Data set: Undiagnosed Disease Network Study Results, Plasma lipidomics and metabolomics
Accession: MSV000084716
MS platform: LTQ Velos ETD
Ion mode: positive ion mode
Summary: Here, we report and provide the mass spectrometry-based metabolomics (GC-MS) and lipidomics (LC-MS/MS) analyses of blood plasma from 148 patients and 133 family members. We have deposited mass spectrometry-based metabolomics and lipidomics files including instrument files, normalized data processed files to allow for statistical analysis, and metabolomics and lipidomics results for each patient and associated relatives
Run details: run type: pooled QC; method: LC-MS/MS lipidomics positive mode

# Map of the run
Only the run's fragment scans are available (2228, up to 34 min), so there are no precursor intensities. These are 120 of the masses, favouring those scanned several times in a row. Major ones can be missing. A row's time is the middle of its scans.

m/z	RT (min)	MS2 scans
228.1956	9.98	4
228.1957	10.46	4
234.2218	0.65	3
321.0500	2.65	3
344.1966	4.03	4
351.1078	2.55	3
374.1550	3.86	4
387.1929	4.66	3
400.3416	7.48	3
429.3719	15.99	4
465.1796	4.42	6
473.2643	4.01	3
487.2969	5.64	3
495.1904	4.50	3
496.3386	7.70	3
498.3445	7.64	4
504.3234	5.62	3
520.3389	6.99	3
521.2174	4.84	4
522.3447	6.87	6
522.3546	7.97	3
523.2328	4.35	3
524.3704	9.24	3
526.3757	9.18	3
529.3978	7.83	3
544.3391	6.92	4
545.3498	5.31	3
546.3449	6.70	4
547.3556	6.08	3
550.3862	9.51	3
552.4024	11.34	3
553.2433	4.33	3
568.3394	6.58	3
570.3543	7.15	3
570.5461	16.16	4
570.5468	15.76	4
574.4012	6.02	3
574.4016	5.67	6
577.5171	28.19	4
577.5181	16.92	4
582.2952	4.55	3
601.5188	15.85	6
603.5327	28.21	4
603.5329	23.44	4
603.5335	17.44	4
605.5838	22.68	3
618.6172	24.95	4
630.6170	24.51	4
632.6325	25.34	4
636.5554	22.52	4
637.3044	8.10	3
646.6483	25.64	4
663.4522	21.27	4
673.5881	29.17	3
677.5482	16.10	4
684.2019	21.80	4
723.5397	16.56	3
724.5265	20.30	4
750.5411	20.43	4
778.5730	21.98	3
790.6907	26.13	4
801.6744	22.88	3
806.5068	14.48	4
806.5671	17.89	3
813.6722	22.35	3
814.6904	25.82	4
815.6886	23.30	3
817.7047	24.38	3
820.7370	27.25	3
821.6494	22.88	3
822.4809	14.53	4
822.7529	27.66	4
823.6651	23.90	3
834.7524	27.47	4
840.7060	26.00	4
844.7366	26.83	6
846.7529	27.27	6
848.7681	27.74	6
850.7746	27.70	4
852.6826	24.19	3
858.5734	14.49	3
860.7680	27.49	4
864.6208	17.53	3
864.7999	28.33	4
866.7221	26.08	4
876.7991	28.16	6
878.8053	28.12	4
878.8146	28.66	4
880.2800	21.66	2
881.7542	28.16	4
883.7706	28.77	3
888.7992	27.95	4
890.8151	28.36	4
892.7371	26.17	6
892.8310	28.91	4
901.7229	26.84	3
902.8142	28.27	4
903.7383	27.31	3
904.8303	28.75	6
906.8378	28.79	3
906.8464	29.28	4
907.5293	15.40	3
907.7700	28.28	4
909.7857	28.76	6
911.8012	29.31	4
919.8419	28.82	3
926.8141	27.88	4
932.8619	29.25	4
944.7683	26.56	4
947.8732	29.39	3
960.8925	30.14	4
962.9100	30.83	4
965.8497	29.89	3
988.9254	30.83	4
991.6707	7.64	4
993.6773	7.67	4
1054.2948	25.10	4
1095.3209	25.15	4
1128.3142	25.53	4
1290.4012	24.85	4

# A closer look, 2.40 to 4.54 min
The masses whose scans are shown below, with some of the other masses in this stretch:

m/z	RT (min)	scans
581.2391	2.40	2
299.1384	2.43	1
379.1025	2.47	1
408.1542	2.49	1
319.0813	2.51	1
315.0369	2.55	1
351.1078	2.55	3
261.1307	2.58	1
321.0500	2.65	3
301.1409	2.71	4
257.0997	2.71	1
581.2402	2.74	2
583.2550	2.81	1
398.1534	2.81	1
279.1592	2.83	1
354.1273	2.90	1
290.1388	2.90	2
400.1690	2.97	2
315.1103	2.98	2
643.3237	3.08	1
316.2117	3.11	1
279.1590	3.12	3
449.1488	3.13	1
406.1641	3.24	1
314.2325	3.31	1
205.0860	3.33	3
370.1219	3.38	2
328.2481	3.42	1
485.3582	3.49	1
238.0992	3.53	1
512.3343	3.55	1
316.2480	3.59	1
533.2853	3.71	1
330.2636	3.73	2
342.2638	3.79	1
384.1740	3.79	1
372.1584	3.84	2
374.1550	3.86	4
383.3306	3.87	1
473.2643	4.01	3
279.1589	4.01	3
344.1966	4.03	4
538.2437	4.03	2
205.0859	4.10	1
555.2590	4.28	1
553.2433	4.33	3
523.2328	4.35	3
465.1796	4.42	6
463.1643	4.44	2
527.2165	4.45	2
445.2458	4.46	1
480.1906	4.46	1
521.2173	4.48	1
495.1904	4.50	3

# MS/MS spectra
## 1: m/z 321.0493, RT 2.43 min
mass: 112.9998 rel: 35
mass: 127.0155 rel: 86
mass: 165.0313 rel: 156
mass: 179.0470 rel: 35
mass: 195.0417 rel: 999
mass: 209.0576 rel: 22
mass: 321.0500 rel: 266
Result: Ranked ion formulas (unconfirmed): C8H19O9P2+, score 0.79; C14H15ClNaO5+, score 0.15. The first would be C8H18O9P2 as [M+H]+. Under C8H19O9P2+: fragment formulas: 195.0417 C6H12O5P+, 165.0313 C5H10O4P+, 127.0155 C2H8O4P+.

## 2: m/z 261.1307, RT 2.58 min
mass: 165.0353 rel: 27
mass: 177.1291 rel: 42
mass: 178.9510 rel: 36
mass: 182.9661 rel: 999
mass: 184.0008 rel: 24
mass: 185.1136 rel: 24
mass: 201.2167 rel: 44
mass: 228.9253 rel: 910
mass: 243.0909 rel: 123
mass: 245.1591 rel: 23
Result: Tentative composition C10H22NaO6+. This ion alone may not settle the call. Some main peaks are unassigned, so the spectrum may be mixed.

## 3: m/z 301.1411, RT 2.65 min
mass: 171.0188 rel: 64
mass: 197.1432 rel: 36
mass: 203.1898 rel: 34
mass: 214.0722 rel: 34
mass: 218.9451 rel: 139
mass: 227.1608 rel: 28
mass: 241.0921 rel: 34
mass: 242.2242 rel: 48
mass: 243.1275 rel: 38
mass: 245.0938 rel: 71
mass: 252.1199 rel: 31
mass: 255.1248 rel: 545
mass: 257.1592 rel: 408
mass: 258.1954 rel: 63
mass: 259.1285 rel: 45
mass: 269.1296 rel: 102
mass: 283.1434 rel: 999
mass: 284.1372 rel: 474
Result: Tentative composition C16H22NaO4+. A better scan would help confirm this. Some main peaks are unassigned, so the spectrum may be mixed.

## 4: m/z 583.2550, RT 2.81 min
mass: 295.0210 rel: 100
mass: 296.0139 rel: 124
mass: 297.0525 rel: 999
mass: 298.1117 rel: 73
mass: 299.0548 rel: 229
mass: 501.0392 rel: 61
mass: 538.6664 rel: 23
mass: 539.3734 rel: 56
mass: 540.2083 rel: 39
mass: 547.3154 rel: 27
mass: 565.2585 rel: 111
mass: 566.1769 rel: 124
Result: Tentative composition C33H35N4O6+. A better scan would help confirm this. Confidence 0.73.

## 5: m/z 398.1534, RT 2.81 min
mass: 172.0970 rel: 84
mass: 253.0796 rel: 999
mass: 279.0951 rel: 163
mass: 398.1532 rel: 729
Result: [M+H]+ of C21H23N3O3S, probably O=C(O)COCCN1CCN(C2=Nc3ccccc3Sc3ccccc32)CC1. Confidence 0.74.
Annotated peaks: m/z 172.0970 C8H14NO3+; m/z 253.0796 C15H13N2S+; m/z 279.0951 C17H15N2S+; m/z 398.1532 C21H24N3O3S+ precursor
Structure candidates for C21H23N3O3S [M+H]+, most likely first: O=C(O)COCCN1CCN(C2=Nc3ccccc3Sc3ccccc32)CC1 0.74; not listed 0.26

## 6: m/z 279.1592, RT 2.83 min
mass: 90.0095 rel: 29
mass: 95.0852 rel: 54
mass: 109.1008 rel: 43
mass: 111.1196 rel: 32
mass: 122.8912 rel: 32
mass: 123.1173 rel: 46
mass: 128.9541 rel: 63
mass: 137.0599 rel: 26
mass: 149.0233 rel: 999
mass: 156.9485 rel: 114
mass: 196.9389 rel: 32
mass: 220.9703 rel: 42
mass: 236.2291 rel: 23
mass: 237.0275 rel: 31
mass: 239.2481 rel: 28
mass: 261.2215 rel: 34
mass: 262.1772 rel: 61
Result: Ion C16H23O4+, likely [M+H]+ of C16H22O4; structure open. Confidence 0.94.
Annotated peaks: m/z 95.0852 C7H11+; m/z 109.1008 C8H13+; m/z 123.1173 C9H15+; m/z 149.0233 C8H5O3+

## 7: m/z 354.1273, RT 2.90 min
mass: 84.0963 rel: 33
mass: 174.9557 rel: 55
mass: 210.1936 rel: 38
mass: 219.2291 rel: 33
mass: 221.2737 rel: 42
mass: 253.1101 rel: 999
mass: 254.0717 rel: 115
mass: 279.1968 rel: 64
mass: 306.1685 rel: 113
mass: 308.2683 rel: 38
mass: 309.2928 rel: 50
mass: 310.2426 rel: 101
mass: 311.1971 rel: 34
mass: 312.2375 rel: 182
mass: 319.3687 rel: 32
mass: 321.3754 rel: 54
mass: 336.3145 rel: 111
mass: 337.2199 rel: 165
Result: Tentative composition C16H21FN3O3S+. A better scan would help confirm this. Confidence 0.81.
Annotated peaks: m/z 254.0717 C14H9FN3O+

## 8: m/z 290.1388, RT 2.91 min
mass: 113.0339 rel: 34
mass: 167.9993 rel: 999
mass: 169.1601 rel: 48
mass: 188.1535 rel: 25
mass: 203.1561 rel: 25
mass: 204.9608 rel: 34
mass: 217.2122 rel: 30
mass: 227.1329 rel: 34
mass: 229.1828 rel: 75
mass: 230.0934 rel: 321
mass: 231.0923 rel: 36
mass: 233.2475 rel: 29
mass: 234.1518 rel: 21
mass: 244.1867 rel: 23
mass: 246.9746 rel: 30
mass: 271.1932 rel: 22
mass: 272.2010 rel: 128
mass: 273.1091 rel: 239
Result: Ion formula C16H20NO4+; adduct and structure open. A better scan would help confirm this. Some main peaks are unassigned, so the spectrum may be mixed.

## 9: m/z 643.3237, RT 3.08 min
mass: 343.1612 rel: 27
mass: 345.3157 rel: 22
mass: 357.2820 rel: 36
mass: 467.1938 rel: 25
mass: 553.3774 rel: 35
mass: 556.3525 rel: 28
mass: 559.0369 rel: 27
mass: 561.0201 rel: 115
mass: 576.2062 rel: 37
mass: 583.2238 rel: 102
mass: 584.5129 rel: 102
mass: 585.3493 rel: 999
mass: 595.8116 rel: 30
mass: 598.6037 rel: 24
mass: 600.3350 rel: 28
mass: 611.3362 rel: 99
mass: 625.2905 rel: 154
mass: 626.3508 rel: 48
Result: Ranked ion formulas (unconfirmed): C31H51N2O10S+, score 0.09.

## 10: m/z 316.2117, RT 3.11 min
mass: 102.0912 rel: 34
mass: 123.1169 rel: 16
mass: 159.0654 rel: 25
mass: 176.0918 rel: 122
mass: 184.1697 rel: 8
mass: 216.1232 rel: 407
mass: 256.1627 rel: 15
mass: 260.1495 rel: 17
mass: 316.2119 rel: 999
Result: Tentatively COC(=O)CCC(=O)OCCN1C(C)(C)CC(O)CC1(C)C (C16H29NO5, [M+H]+). Confidence 0.64.
Annotated peaks: m/z 102.0912 C5H12NO+; m/z 159.0654 C7H11O4+; m/z 176.0918 C7H14NO4+; m/z 216.1232 C10H18NO4+; m/z 260.1495 C12H22NO5+; m/z 316.2119 C16H30NO5+ precursor
Structure candidates for C16H29NO5 [M+H]+, most likely first: COC(=O)CCC(=O)OCCN1C(C)(C)CC(O)CC1(C)C 0.64; C=C(CC(=O)OC)OOCCN1C(C)(C)CC(O)CC1(C)C 0.06; COC(=O)CCC(=O)OCCN1C(C)(C)CCC(O)C1(C)C 0.03; not listed 0.27

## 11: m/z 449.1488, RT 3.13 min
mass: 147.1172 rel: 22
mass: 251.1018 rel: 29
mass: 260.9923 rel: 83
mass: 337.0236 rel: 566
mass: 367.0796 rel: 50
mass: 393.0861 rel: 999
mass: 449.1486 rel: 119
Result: Losses from the precursor: C4H8 to 393.0861. Ranked ion formulas (unconfirmed): C20H25N4O6S+, score 0.13.

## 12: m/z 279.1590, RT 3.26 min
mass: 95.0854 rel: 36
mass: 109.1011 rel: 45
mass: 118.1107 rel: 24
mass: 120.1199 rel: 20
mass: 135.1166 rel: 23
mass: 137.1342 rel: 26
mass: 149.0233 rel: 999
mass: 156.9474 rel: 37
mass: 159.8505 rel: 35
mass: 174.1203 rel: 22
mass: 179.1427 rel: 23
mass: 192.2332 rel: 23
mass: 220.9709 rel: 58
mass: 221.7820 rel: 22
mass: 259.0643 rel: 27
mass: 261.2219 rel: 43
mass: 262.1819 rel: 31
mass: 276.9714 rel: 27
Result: Ion C16H23O4+, likely [M+H]+ of C16H22O4; structure open. Confidence 0.93.
Annotated peaks: m/z 109.1011 C8H13+; m/z 149.0233 C8H5O3+

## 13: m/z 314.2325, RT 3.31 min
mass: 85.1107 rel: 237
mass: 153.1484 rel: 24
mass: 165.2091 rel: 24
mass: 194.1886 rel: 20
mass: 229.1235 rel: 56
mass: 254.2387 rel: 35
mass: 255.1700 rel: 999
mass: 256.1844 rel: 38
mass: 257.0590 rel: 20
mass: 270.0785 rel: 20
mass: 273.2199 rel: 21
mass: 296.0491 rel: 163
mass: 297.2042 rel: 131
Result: Tentative composition C17H32NO4+. A better scan would help confirm this. Some main peaks are unassigned, so the spectrum may be mixed.

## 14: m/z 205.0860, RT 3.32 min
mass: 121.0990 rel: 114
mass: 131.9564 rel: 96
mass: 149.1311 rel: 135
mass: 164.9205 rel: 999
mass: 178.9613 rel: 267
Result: Tentative composition C12H13O3+. A better scan would help confirm this.

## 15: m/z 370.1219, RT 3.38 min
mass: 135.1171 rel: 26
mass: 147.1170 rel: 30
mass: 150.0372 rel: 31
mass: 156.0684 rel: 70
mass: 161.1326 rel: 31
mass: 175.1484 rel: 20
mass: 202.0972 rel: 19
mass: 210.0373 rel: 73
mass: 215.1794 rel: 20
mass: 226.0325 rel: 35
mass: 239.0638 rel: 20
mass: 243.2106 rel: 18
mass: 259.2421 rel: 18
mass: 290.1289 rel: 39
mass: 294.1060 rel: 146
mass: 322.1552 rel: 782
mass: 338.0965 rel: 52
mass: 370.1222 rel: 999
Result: Ranked ion formulas (unconfirmed): C16H21FN3O4S+, score 0.85; C19H20N3O3S+, score 0.15. The first would be C16H20FN3O4S as [M+H]+. Under C16H21FN3O4S+: peaks explained: 338.0965 C15H17FN3O3S+, 322.1552 C16H21FN3O3+, 294.1060 C14H17FN3OS+, 290.1289 C15H17FN3O2+.

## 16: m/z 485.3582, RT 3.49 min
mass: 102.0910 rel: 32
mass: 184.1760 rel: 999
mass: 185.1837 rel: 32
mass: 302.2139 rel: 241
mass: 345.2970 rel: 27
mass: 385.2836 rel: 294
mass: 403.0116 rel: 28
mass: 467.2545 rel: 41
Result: Ion formula C26H49N2O6+; adduct and structure open. A better scan would help confirm this. Some main peaks are unassigned, so the spectrum may be mixed.

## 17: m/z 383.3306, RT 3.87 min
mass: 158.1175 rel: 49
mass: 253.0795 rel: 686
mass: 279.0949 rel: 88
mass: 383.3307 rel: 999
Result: Tentative composition C27H43O+. A better scan would help confirm this.

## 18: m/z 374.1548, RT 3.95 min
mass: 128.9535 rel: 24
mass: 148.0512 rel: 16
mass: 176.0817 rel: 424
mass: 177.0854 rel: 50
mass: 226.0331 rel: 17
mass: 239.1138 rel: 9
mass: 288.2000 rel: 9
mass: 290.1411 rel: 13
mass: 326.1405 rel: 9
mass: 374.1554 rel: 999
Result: [M+H]+ of C19H22ClN5O; a weak lead is Trazodone, O=c1n(CCCN2CCN(c3cccc(Cl)c3)CC2)nc2ccccn12 or something close to it. The selected precursor is its M+2 isotope peak. Confidence 0.51.

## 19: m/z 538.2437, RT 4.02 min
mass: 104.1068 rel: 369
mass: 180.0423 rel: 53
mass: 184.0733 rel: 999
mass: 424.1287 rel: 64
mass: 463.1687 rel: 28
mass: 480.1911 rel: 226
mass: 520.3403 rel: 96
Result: Small ions: 104.1068 C5H14NO+.

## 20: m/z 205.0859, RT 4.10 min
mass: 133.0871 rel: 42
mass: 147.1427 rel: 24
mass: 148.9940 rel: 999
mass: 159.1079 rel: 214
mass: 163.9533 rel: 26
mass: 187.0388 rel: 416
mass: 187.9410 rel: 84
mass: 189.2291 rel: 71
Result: Tentative composition C12H13O3+. A better scan would help confirm this. Some main peaks are unassigned, so the spectrum may be mixed.

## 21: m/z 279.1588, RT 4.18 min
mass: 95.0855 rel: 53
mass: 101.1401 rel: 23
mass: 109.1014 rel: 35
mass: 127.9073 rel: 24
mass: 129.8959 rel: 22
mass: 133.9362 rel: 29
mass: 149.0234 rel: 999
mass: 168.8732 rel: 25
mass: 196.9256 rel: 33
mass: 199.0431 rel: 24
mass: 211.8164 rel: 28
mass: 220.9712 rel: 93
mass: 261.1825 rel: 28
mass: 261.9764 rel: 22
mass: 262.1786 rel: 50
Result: Ion C16H23O4+, likely [M+H]+ of C16H22O4; structure open. Confidence 0.94.
Annotated peaks: m/z 95.0855 C7H11+; m/z 149.0234 C8H5O3+

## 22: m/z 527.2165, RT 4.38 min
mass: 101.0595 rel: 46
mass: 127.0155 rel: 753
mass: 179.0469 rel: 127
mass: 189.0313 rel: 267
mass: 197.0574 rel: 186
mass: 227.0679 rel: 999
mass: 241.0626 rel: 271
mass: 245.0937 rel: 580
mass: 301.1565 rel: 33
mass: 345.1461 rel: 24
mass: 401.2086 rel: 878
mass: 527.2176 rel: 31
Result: Ion C22H41O10P2+, likely [M+H]+ of C22H40O10P2; structure open. Confidence 0.81.
Annotated peaks: m/z 101.0595 C5H9O2+; m/z 127.0155 C2H8O4P+; m/z 179.0469 C6H12O4P+; m/z 189.0313 C7H10O4P+; m/z 197.0574 C6H14O5P+; m/z 227.0679 C7H16O6P+; m/z 241.0626 C11H14O4P+; m/z 245.0937 C11H18O4P+; m/z 401.2086 C20H34O6P+; m/z 527.2176 C22H41O10P2+ precursor
Structure candidates for C22H40O10P2 [M+H]+, most likely first: COP(=O)(OC)OCC(CO)(CO)COP(=O)(OC)Oc1ccc(C(C)(C)C)cc1C(C)(C)C (in silico) 0.14; not listed 0.86

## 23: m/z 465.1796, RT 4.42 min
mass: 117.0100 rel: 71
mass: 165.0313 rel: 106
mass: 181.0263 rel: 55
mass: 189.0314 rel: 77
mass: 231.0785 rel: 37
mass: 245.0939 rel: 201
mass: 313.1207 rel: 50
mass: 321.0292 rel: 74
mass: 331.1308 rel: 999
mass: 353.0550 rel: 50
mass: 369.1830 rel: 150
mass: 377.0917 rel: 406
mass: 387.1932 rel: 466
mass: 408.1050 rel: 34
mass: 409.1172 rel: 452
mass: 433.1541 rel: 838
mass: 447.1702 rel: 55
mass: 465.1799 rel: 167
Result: Losses from the precursor: CH4O to 433.1541, C4H8 to 409.1172. Ranked ion formulas (unconfirmed): C20H35O8P2+, score 0.53. The first would be C20H34O8P2 as [M+H]+. Under C20H35O8P2+: fragments: 447.1702 C20H33O7P2+, 433.1541 C19H31O7P2+, 409.1172 C16H27O8P2+, 377.0917 C15H23O7P2+, 369.1830 C19H30O5P+, 353.0550 C12H19O8P2+, 321.0292 C11H15O7P2+, 313.1207 C15H22O5P+, 245.0939 C11H18O4P+, 189.0314 C7H10O4P+, 181.0263 C5H10O5P+, 165.0313 C5H10O4P+.

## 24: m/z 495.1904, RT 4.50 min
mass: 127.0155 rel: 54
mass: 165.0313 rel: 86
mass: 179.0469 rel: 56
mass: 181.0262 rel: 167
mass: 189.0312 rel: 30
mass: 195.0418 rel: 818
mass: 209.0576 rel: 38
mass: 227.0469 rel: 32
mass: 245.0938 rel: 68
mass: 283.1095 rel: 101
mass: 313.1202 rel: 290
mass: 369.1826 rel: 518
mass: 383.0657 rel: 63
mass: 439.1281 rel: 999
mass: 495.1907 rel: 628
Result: Losses from the precursor: C4H8 to 439.1281. Ranked ion formulas (unconfirmed): C21H37O9P2+, score 0.78. The first would be C21H36O9P2 as [M+H]+. Under C21H37O9P2+: fragments: 439.1281 C17H29O9P2+, 383.0657 C13H21O9P2+, 369.1826 C19H30O5P+, 313.1202 C15H22O5P+, 283.1095 C14H20O4P+, 245.0938 C11H18O4P+, 195.0418 C6H12O5P+, 181.0262 C5H10O5P+, 179.0469 C6H12O4P+, 165.0313 C5H10O4P+, 127.0155 C2H8O4P+.

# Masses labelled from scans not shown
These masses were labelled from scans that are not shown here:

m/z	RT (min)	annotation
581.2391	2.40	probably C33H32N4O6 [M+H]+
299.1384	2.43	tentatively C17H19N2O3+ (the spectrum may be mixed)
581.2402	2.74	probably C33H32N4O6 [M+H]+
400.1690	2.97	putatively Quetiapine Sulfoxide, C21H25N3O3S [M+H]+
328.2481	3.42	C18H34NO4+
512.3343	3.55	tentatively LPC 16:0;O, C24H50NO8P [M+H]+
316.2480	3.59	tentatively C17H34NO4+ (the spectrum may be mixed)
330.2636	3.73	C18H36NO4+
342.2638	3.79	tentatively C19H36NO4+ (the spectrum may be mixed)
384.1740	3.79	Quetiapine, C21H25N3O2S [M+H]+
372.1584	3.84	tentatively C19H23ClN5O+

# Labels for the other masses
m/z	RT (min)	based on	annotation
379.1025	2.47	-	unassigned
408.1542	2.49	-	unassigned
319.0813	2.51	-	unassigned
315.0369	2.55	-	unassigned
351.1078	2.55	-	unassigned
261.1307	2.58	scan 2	tentatively C10H22NaO6+ (the spectrum may be mixed)
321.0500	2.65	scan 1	unassigned
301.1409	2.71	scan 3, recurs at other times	tentatively C16H22NaO4+ (the spectrum may be mixed) (perhaps background, or a peak's tail)
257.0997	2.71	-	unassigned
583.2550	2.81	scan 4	tentatively C33H35N4O6+
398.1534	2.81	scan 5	likely O=C(O)COCCN1CCN(C2=Nc3ccccc3Sc3ccccc32)CC1, C21H23N3O3S [M+H]+
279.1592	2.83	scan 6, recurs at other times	probably C16H22O4 [M+H]+ (perhaps background, or a peak's tail)
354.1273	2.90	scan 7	tentatively C16H21FN3O3S+
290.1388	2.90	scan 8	probably C16H20NO4+ (the spectrum may be mixed)
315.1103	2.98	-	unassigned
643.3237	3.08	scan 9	unassigned
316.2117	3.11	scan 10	tentatively COC(=O)CCC(=O)OCCN1C(C)(C)CC(O)CC1(C)C, C16H29NO5 [M+H]+, usually a lab contaminant
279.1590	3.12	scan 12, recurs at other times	probably C16H22O4 [M+H]+ (perhaps background, or a peak's tail)
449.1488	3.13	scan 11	unassigned
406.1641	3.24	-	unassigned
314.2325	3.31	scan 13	tentatively C17H32NO4+ (the spectrum may be mixed)
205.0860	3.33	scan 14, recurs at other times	tentatively C12H13O3+ (perhaps background, or a peak's tail)
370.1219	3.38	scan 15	unassigned
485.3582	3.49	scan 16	probably C26H49N2O6+ (the spectrum may be mixed)
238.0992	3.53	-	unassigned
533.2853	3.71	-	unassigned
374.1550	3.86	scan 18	perhaps an isotope peak of C19H23ClN5O+
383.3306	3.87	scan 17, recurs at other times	tentatively C27H43O+ (perhaps background, or a peak's tail)
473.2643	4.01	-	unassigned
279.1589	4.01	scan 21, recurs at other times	probably C16H22O4 [M+H]+ (perhaps background, or a peak's tail)
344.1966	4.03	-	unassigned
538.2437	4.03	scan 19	unassigned
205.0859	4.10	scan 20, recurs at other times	tentatively C12H13O3+ (the spectrum may be mixed) (perhaps background, or a peak's tail)
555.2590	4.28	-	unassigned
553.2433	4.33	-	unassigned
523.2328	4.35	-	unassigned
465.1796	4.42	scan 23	unassigned
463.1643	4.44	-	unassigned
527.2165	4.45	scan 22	probably C22H40O10P2 [M+H]+
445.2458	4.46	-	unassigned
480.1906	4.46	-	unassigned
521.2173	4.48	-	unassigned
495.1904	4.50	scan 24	unassigned